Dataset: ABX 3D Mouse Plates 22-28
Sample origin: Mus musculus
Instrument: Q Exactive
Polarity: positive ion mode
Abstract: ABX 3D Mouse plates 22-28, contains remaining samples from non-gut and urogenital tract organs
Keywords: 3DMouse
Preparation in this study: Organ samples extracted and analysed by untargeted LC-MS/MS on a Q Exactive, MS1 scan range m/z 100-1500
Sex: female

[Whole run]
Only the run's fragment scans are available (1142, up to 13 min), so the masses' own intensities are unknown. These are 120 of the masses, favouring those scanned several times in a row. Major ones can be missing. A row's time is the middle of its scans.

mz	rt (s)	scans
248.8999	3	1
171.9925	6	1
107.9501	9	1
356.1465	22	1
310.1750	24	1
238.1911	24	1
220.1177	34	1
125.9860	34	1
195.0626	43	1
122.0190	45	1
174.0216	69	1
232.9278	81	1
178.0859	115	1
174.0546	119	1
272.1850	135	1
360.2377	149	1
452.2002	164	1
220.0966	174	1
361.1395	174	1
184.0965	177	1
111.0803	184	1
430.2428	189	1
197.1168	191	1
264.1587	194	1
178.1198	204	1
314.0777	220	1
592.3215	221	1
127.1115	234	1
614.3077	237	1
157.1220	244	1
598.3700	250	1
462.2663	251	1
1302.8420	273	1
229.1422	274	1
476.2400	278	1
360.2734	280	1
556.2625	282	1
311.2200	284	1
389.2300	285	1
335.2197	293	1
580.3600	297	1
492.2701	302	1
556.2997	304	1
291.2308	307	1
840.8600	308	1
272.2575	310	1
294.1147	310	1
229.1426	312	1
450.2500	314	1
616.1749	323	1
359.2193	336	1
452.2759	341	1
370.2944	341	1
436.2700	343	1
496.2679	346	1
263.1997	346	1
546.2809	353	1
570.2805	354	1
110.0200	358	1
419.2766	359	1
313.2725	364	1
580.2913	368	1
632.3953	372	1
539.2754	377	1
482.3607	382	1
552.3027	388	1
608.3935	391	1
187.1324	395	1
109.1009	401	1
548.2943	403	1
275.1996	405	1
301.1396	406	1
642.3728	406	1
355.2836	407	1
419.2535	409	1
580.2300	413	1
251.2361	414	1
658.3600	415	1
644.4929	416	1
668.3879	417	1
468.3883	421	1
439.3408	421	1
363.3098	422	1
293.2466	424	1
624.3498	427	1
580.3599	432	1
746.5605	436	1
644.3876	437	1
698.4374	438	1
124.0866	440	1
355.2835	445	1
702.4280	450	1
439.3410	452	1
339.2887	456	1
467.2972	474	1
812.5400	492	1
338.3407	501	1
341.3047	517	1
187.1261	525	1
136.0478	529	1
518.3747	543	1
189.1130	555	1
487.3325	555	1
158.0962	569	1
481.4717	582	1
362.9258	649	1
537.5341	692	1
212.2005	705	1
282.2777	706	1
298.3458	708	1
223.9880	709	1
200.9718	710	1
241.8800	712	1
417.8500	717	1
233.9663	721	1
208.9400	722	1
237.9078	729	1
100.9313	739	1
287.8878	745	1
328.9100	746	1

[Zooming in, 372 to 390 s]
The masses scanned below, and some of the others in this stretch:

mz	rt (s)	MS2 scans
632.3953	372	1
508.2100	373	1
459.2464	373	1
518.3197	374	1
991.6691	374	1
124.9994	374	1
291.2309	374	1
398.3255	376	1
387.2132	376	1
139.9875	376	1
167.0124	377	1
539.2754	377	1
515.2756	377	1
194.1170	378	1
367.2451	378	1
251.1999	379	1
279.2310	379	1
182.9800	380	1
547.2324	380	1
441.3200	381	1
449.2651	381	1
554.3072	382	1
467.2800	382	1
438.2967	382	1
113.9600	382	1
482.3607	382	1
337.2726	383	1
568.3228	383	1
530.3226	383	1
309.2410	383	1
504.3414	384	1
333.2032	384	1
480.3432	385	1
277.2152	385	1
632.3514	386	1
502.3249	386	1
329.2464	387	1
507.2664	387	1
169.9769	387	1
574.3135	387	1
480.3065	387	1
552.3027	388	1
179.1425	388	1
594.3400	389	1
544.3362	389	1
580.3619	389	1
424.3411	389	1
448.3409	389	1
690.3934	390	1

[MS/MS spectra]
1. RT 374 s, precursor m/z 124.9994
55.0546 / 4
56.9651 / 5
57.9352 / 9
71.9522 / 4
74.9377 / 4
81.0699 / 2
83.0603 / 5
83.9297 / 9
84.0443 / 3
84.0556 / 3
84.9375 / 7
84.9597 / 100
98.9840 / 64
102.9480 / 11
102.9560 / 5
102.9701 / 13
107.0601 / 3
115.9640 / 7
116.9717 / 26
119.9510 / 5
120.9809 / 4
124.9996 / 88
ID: Likely inorganic or metal-containing ion.

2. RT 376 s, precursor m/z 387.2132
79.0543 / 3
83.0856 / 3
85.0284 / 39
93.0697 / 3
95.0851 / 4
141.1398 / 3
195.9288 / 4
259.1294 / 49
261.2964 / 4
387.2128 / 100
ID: Ion formula probably C21H32NaO5+.
Peak assignments:
m/z 387.2128 C21H32NaO5+ precursor
m/z 259.1294 C14H20NaO3+
m/z 95.0851 C7H11+
m/z 93.0697 C7H9+
m/z 85.0284 C4H5O2+
m/z 83.0856 C6H11+
m/z 79.0543 C6H7+

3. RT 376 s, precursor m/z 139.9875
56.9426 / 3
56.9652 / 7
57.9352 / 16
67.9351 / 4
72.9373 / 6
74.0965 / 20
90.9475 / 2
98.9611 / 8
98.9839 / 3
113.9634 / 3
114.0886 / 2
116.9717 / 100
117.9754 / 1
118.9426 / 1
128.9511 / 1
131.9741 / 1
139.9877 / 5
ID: Likely inorganic or metal-containing ion.

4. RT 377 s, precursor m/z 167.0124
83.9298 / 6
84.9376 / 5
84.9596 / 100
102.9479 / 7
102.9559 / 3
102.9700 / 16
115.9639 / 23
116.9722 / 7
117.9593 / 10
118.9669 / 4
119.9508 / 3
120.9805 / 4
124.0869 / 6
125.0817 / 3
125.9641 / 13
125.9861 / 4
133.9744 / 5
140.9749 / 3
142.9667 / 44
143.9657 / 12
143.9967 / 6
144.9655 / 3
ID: Likely inorganic or metal-containing ion.

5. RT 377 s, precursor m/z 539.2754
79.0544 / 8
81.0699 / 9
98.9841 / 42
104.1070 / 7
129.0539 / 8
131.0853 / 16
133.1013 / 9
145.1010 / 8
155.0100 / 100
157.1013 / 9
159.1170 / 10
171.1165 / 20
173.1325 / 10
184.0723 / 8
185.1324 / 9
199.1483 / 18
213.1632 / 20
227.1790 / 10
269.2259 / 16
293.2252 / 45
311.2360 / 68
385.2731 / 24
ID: Ion formula probably C28H44O8P+. This ion alone may not settle the call.
Peak assignments:
m/z 385.2731 C25H37O3+
m/z 311.2360 C22H31O+
m/z 293.2252 C22H29+
m/z 269.2259 C20H29+
m/z 227.1790 C17H23+
m/z 213.1632 C16H21+
m/z 199.1483 C15H19+
m/z 185.1324 C14H17+
m/z 173.1325 C13H17+
m/z 171.1165 C13H15+
m/z 159.1170 C12H15+
m/z 157.1013 C12H13+
m/z 155.0100 C3H8O5P+
m/z 145.1010 C11H13+
m/z 133.1013 C10H13+
m/z 131.0853 C10H11+
m/z 129.0539 C6H9O3+
m/z 98.9841 H4O4P+
m/z 81.0699 C6H9+
m/z 79.0544 C6H7+

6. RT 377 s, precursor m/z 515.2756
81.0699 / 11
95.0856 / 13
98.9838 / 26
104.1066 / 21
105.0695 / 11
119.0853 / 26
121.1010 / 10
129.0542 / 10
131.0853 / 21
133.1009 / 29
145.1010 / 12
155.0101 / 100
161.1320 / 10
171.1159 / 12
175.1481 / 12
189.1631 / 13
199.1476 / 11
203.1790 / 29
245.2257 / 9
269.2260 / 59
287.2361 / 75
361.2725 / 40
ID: Ion formula probably C26H44O8P+.
Peak assignments:
m/z 361.2725 C23H37O3+
m/z 287.2361 C20H31O+
m/z 269.2260 C20H29+
m/z 245.2257 C18H29+
m/z 203.1790 C15H23+
m/z 199.1476 C15H19+
m/z 189.1631 C14H21+
m/z 175.1481 C13H19+
m/z 171.1159 C13H15+
m/z 161.1320 C12H17+
m/z 155.0101 C3H8O5P+
m/z 145.1010 C11H13+
m/z 133.1009 C10H13+
m/z 131.0853 C10H11+
m/z 129.0542 C6H9O3+
m/z 121.1010 C9H13+
m/z 119.0853 C9H11+
m/z 105.0695 C8H9+
m/z 98.9838 H4O4P+
m/z 95.0856 C7H11+
m/z 81.0699 C6H9+

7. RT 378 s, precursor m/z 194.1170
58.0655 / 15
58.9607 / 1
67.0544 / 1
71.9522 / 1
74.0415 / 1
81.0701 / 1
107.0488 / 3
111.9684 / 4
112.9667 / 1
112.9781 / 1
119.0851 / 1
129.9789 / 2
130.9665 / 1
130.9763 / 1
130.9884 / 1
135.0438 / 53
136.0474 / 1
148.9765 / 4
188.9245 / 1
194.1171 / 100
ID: Tentatively (4-carboxyphenyl)methyl-trimethylazanium, C[N+](C)(C)Cc1ccc(C(=O)O)cc1 (C11H16NO2, [M]+).
Ranked candidates for C11H16NO2 [M]+:
(4-carboxyphenyl)methyl-trimethylazanium, C[N+](C)(C)Cc1ccc(C(=O)O)cc1 (0.57)
(3-carboxyphenyl)methyl-trimethylazanium, C[N+](C)(C)Cc1cccc(C(=O)O)c1 (0.06)
none of these (0.37)
Peak assignments:
m/z 194.1171 C11H16NO2+ precursor
m/z 135.0438 C8H7O2+
m/z 107.0488 C7H7O+
m/z 58.0655 C3H8N+

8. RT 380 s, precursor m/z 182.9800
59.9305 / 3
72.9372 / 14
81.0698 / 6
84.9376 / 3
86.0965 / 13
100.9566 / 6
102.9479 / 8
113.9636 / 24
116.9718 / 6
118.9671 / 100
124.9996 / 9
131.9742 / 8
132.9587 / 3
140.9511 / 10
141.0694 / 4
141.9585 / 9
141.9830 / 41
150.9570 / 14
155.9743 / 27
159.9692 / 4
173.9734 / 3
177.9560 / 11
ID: Likely inorganic or metal-containing ion.

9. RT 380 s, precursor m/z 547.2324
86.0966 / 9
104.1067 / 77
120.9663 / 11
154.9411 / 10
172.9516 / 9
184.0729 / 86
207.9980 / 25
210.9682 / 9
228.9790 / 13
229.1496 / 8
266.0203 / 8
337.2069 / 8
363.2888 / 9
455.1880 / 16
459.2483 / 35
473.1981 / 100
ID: Low-mass fragments fit 104.1067 C5H14NO+, 86.0966 C5H12N+. Often a marker: 104.1067 (choline); isomers are possible.

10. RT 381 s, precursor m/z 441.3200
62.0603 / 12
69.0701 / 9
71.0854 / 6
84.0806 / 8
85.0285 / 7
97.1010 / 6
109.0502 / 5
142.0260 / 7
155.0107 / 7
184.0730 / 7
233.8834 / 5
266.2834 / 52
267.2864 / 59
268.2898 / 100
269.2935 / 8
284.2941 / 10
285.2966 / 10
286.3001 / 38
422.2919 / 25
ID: Low-mass fragments fit 97.1010 C7H13+, 85.0285 C4H5O2+, 84.0806 C5H10N+, 71.0854 C5H11+, 69.0701 C5H9+, 62.0603 C2H8NO+.

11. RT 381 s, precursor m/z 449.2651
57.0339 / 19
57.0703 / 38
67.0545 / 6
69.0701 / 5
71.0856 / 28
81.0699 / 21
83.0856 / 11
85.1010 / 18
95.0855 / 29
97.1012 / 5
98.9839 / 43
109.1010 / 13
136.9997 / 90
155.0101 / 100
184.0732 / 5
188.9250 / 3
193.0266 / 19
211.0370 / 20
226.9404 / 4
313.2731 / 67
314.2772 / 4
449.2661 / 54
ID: Low-mass fragments fit 109.1010 C8H13+, 95.0855 C7H11+, 85.1010 C6H13+, 83.0856 C6H11+, 81.0699 C6H9+, 71.0856 C5H11+, 69.0701 C5H9+, 67.0545 C5H7+, 57.0703 C4H9+, 57.0339 C3H5O+. Candidate ion formulas, none certain: C22H42O7P+ 0.44.

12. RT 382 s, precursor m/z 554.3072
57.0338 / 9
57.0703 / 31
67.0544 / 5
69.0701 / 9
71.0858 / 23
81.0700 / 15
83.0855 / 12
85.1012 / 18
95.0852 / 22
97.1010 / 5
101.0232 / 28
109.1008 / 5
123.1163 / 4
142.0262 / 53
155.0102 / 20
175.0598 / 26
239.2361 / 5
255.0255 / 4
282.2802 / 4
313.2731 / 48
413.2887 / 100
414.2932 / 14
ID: Probably PE 20:1;O2, C25H48NO10P, as [M+H]+.
Peak assignments:
m/z 413.2887 C23H41O6+
m/z 313.2731 C19H37O3+
m/z 239.2361 C16H31O+
m/z 175.0598 C7H11O5+
m/z 155.0102 C3H8O5P+
m/z 142.0262 C2H9NO4P+
m/z 109.1008 C8H13+
m/z 101.0232 C4H5O3+
m/z 97.1010 C7H13+
m/z 95.0852 C7H11+
m/z 85.1012 C6H13+
m/z 83.0855 C6H11+
m/z 81.0700 C6H9+
m/z 71.0858 C5H11+
m/z 69.0701 C5H9+
m/z 67.0544 C5H7+
m/z 57.0703 C4H9+
m/z 57.0338 C3H5O+

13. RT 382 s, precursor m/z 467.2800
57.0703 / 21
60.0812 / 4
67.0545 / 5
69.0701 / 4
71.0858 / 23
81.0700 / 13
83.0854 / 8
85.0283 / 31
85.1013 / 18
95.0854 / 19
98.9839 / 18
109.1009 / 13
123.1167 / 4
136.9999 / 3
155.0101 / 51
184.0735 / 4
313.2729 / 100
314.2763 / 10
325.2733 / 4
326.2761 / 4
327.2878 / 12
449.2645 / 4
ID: Low-mass fragments fit 109.1009 C8H13+, 95.0854 C7H11+, 85.1013 C6H13+, 85.0283 C4H5O2+, 83.0854 C6H11+, 81.0700 C6H9+, 71.0858 C5H11+, 57.0703 C4H9+. Often a marker: 85.0283 (the acylcarnitine marker); isomers are possible.

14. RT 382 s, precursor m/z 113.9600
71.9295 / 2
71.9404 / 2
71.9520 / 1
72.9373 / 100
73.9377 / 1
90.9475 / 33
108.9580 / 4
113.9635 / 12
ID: Likely inorganic or metal-containing ion.

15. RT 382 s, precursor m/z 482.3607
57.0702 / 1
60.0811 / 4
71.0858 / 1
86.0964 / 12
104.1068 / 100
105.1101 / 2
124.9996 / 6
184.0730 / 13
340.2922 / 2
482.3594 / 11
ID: C24H52NO6P, seen as [M+H]+: LPC O-16:0.
Peak assignments:
m/z 482.3594 C24H53NO6P+ precursor
m/z 184.0730 C5H15NO4P+
m/z 124.9996 C2H6O4P+
m/z 104.1068 C5H14NO+
m/z 86.0964 C5H12N+
m/z 60.0811 C3H10N+
m/z 57.0702 C4H9+

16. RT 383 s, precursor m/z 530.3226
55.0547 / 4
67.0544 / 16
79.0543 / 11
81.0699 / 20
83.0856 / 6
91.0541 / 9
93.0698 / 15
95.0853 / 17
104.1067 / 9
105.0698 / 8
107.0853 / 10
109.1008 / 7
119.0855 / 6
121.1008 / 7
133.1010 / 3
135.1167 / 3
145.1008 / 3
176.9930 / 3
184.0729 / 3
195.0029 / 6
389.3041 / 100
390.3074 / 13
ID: Level 3: LPE 22:4 | C27H48NO7P | [M+H]+.
Peak assignments:
m/z 389.3041 C25H41O3+
m/z 121.1008 C9H13+
m/z 119.0855 C9H11+
m/z 109.1008 C8H13+
m/z 107.0853 C8H11+
m/z 105.0698 C8H9+
m/z 95.0853 C7H11+
m/z 93.0698 C7H9+
m/z 91.0541 C7H7+
m/z 83.0856 C6H11+
m/z 81.0699 C6H9+
m/z 79.0543 C6H7+
m/z 67.0544 C5H7+

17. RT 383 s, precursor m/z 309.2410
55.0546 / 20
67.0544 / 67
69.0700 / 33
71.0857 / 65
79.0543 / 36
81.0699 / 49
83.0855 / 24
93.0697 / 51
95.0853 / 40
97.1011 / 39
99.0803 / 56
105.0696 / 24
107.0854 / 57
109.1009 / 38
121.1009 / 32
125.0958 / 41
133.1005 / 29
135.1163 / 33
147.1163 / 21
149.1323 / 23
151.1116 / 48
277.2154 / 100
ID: A weak lead: FA 18:3;O methyl ester, C19H32O3, [M+H]+.
Peak assignments:
m/z 277.2154 C18H29O2+
m/z 151.1116 C10H15O+
m/z 149.1323 C11H17+
m/z 147.1163 C11H15+
m/z 135.1163 C10H15+
m/z 133.1005 C10H13+
m/z 125.0958 C8H13O+
m/z 121.1009 C9H13+
m/z 109.1009 C8H13+
m/z 107.0854 C8H11+
m/z 105.0696 C8H9+
m/z 99.0803 C6H11O+
m/z 97.1011 C7H13+
m/z 95.0853 C7H11+
m/z 93.0697 C7H9+
m/z 83.0855 C6H11+
m/z 81.0699 C6H9+
m/z 79.0543 C6H7+
m/z 71.0857 C5H11+
m/z 69.0700 C5H9+
m/z 67.0544 C5H7+
m/z 55.0546 C4H7+

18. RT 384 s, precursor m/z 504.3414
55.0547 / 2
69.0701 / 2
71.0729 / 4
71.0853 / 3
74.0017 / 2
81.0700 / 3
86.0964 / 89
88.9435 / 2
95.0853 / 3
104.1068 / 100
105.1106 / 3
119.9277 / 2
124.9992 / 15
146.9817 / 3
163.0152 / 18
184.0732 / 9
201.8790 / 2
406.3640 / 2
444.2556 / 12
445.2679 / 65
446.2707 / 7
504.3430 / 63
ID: Appears at about the same time as scan 15, and the two masses fit one molecule, C24H52NO6P, as [M+H]+ there and [M+Na]+ here. Probably LPC O-16:0, C24H52NO6P, as [M+Na]+. This ion alone may not settle the call.
Peak assignments:
m/z 504.3430 C24H52NNaO6P+ precursor
m/z 445.2679 C21H43NaO6P+
m/z 104.1068 C5H14NO+
m/z 86.0964 C5H12N+

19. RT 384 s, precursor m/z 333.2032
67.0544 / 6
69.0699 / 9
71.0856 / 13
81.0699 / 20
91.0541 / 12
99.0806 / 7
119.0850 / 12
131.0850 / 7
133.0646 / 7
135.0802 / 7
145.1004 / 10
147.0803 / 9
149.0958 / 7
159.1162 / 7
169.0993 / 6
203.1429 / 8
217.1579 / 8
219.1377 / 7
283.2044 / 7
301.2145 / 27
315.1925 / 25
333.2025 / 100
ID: Ion formula probably C18H30NaO4+.
Peak assignments:
m/z 333.2025 C18H30NaO4+ precursor
m/z 315.1925 C18H28NaO3+
m/z 219.1377 C14H19O2+
m/z 217.1579 C15H21O+
m/z 203.1429 C14H19O+
m/z 159.1162 C12H15+
m/z 149.0958 C10H13O+
m/z 147.0803 C10H11O+
m/z 145.1004 C11H13+
m/z 135.0802 C9H11O+
m/z 133.0646 C9H9O+
m/z 131.0850 C10H11+
m/z 119.0850 C9H11+
m/z 99.0806 C6H11O+
m/z 91.0541 C7H7+
m/z 81.0699 C6H9+
m/z 71.0856 C5H11+
m/z 69.0699 C5H9+
m/z 67.0544 C5H7+

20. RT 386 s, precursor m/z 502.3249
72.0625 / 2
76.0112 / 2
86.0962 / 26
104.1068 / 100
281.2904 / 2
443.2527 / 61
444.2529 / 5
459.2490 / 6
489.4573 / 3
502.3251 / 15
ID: C24H50NNaO6P+; most likely C24H50NO6P as [M+Na]+. No structure assigned. Class: Glycerophospholipids.
Peak assignments:
m/z 502.3251 C24H50NNaO6P+ precursor
m/z 443.2527 C21H41NaO6P+
m/z 104.1068 C5H14NO+
m/z 86.0962 C5H12N+

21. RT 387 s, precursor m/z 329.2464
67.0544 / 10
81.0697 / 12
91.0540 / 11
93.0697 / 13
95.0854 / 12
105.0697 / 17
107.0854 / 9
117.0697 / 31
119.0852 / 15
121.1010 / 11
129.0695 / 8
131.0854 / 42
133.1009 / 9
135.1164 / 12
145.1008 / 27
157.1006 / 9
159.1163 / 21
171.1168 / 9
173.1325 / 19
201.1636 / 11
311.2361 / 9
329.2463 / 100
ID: Probably FA 22:5;O, C22H34O3, as [M+H-H2O]+.
Peak assignments:
m/z 329.2463 C22H33O2+ precursor
m/z 311.2361 C22H31O+
m/z 201.1636 C15H21+
m/z 173.1325 C13H17+
m/z 171.1168 C13H15+
m/z 159.1163 C12H15+
m/z 157.1006 C12H13+
m/z 145.1008 C11H13+
m/z 135.1164 C10H15+
m/z 133.1009 C10H13+
m/z 131.0854 C10H11+
m/z 129.0695 C10H9+
m/z 121.1010 C9H13+
m/z 119.0852 C9H11+
m/z 117.0697 C9H9+
m/z 107.0854 C8H11+
m/z 105.0697 C8H9+
m/z 95.0854 C7H11+
m/z 93.0697 C7H9+
m/z 91.0540 C7H7+
m/z 81.0697 C6H9+
m/z 67.0544 C5H7+

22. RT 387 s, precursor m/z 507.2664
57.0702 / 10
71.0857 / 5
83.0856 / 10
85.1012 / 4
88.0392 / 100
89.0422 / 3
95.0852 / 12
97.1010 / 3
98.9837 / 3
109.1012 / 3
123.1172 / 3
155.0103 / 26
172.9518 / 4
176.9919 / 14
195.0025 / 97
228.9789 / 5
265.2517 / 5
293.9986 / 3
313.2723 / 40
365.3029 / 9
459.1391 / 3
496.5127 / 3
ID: Ion formula probably C22H45NaO9P+.
Peak assignments:
m/z 365.3029 C21H42NaO3+
m/z 313.2723 C19H37O3+
m/z 265.2517 C18H33O+
m/z 195.0025 C3H9NaO6P+
m/z 176.9919 C3H7NaO5P+
m/z 95.0852 C7H11+
m/z 85.1012 C6H13+
m/z 83.0856 C6H11+
m/z 71.0857 C5H11+
m/z 57.0702 C4H9+

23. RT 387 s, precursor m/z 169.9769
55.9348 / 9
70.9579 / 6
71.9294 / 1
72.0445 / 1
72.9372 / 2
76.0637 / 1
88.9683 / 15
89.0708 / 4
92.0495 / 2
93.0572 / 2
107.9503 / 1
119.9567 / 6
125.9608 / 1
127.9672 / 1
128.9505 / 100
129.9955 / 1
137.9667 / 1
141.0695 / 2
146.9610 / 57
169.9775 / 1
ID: Likely inorganic or metal-containing ion.

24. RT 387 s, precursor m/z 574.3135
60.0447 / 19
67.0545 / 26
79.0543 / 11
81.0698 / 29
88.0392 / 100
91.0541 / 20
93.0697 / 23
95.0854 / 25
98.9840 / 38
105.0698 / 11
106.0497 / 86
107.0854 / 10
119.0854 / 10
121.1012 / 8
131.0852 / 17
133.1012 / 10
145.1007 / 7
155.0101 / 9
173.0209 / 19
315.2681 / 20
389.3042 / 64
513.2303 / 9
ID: A weak lead: LPS 22:4, C28H48NO9P, [M+H]+.
Peak assignments:
m/z 389.3042 C25H41O3+
m/z 315.2681 C22H35O+
m/z 173.0209 C3H10O6P+
m/z 155.0101 C3H8O5P+
m/z 145.1007 C11H13+
m/z 133.1012 C10H13+
m/z 131.0852 C10H11+
m/z 121.1012 C9H13+
m/z 119.0854 C9H11+
m/z 107.0854 C8H11+
m/z 106.0497 C3H8NO3+
m/z 105.0698 C8H9+
m/z 98.9840 H4O4P+
m/z 95.0854 C7H11+
m/z 93.0697 C7H9+
m/z 91.0541 C7H7+
m/z 88.0392 C3H6NO2+
m/z 81.0698 C6H9+
m/z 79.0543 C6H7+
m/z 67.0545 C5H7+
m/z 60.0447 C2H6NO+

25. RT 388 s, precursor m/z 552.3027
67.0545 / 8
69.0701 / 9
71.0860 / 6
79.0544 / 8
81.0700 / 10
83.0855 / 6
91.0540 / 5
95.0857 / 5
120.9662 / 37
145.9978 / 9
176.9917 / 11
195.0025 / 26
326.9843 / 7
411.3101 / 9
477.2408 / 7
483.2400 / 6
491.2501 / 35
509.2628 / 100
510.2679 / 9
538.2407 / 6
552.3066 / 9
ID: Elutes with scan 16, and together they fit one molecule, C27H48NO7P, as [M+H]+ there and [M+Na]+ here. A weak lead: LPE 22:4, C27H48NO7P, [M+Na]+.
Peak assignments:
m/z 552.3066 C27H48NNaO7P+ precursor
m/z 509.2628 C25H43NaO7P+
m/z 195.0025 C3H9NaO6P+
m/z 176.9917 C3H7NaO5P+
m/z 145.9978 C2H6NNaO3P+
m/z 95.0857 C7H11+
m/z 91.0540 C7H7+
m/z 83.0855 C6H11+
m/z 81.0700 C6H9+
m/z 79.0544 C6H7+
m/z 71.0860 C5H11+
m/z 69.0701 C5H9+
m/z 67.0545 C5H7+

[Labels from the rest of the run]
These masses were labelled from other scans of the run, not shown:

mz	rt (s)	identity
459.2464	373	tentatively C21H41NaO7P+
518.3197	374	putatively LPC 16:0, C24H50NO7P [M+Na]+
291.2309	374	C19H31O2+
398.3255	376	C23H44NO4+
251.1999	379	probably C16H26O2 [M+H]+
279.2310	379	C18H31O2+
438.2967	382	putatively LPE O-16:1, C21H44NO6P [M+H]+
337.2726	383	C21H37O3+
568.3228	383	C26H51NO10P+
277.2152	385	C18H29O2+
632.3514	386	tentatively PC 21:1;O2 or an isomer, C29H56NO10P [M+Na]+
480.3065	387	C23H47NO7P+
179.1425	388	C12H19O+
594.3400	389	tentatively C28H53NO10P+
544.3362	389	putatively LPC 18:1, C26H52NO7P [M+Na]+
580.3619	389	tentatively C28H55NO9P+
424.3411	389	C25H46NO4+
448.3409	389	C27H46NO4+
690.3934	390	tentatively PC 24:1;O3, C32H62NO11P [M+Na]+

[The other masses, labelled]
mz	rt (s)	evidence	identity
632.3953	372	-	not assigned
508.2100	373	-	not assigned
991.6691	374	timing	probably [2M+H]+ of the molecule that gives 518.3197 (putatively LPC 16:0)
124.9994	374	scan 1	probably an inorganic or metal-containing ion
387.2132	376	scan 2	tentatively C21H32NaO5+
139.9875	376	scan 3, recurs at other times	probably an inorganic or metal-containing ion (perhaps background, or a peak's tail)
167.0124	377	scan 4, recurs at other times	probably an inorganic or metal-containing ion (perhaps background, or a peak's tail)
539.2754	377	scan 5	tentatively C28H44O8P+
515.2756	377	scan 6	tentatively C26H44O8P+
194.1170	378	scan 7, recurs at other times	tentatively (4-carboxyphenyl)methyl-trimethylazanium, C11H16NO2 [M]+, usually a lab contaminant (perhaps background, or a peak's tail)
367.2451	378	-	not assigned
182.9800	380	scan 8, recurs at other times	probably an inorganic or metal-containing ion (perhaps background, or a peak's tail)
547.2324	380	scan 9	not assigned
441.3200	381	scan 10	not assigned
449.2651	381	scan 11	not assigned
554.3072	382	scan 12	likely PE 20:1;O2, C25H48NO10P [M+H]+
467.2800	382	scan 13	not assigned
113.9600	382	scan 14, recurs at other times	probably an inorganic or metal-containing ion (perhaps background, or a peak's tail)
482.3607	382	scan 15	putatively LPC O-16:0, C24H52NO6P [M+H]+
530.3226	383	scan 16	LPE 22:4, C27H48NO7P [M+H]+
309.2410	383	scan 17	tentatively FA 18:3;O methyl ester, C19H32O3 [M+H]+
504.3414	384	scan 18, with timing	probably [M+Na]+ of the molecule that gives 482.3607 (putatively LPC O-16:0)
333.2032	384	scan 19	tentatively C18H30NaO4+
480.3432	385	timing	probably [M+H]+ of the molecule that gives 502.3249 (C24H50NO6P)
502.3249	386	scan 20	probably C24H50NO6P [M+Na]+
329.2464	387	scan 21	likely FA 22:5;O, C22H34O3 [M+H-H2O]+
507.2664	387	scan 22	tentatively C22H45NaO9P+
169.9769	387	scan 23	probably an inorganic or metal-containing ion
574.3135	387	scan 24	tentatively LPS 22:4, C28H48NO9P [M+H]+
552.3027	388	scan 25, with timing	probably [M+Na]+ of the molecule that gives 530.3226 (LPE 22:4)

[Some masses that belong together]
- At 374 s, 2 masses probably come from one molecule, putatively LPC 16:0 (C24H50NO7P): 518.3197 [M+Na]+ and 991.6691 [2M+H]+.
- At 382 s, 2 masses probably come from one molecule, putatively LPC O-16:0 (C24H52NO6P): 482.3607 [M+H]+ and 504.3414 [M+Na]+.
- At 383 s, 2 masses probably come from one molecule, LPE 22:4 (C27H48NO7P): 530.3226 [M+H]+ and 552.3027 [M+Na]+.
- At 386 s, 2 masses probably come from one molecule, C24H50NO6P: 502.3249 [M+Na]+ and 480.3432 [M+H]+.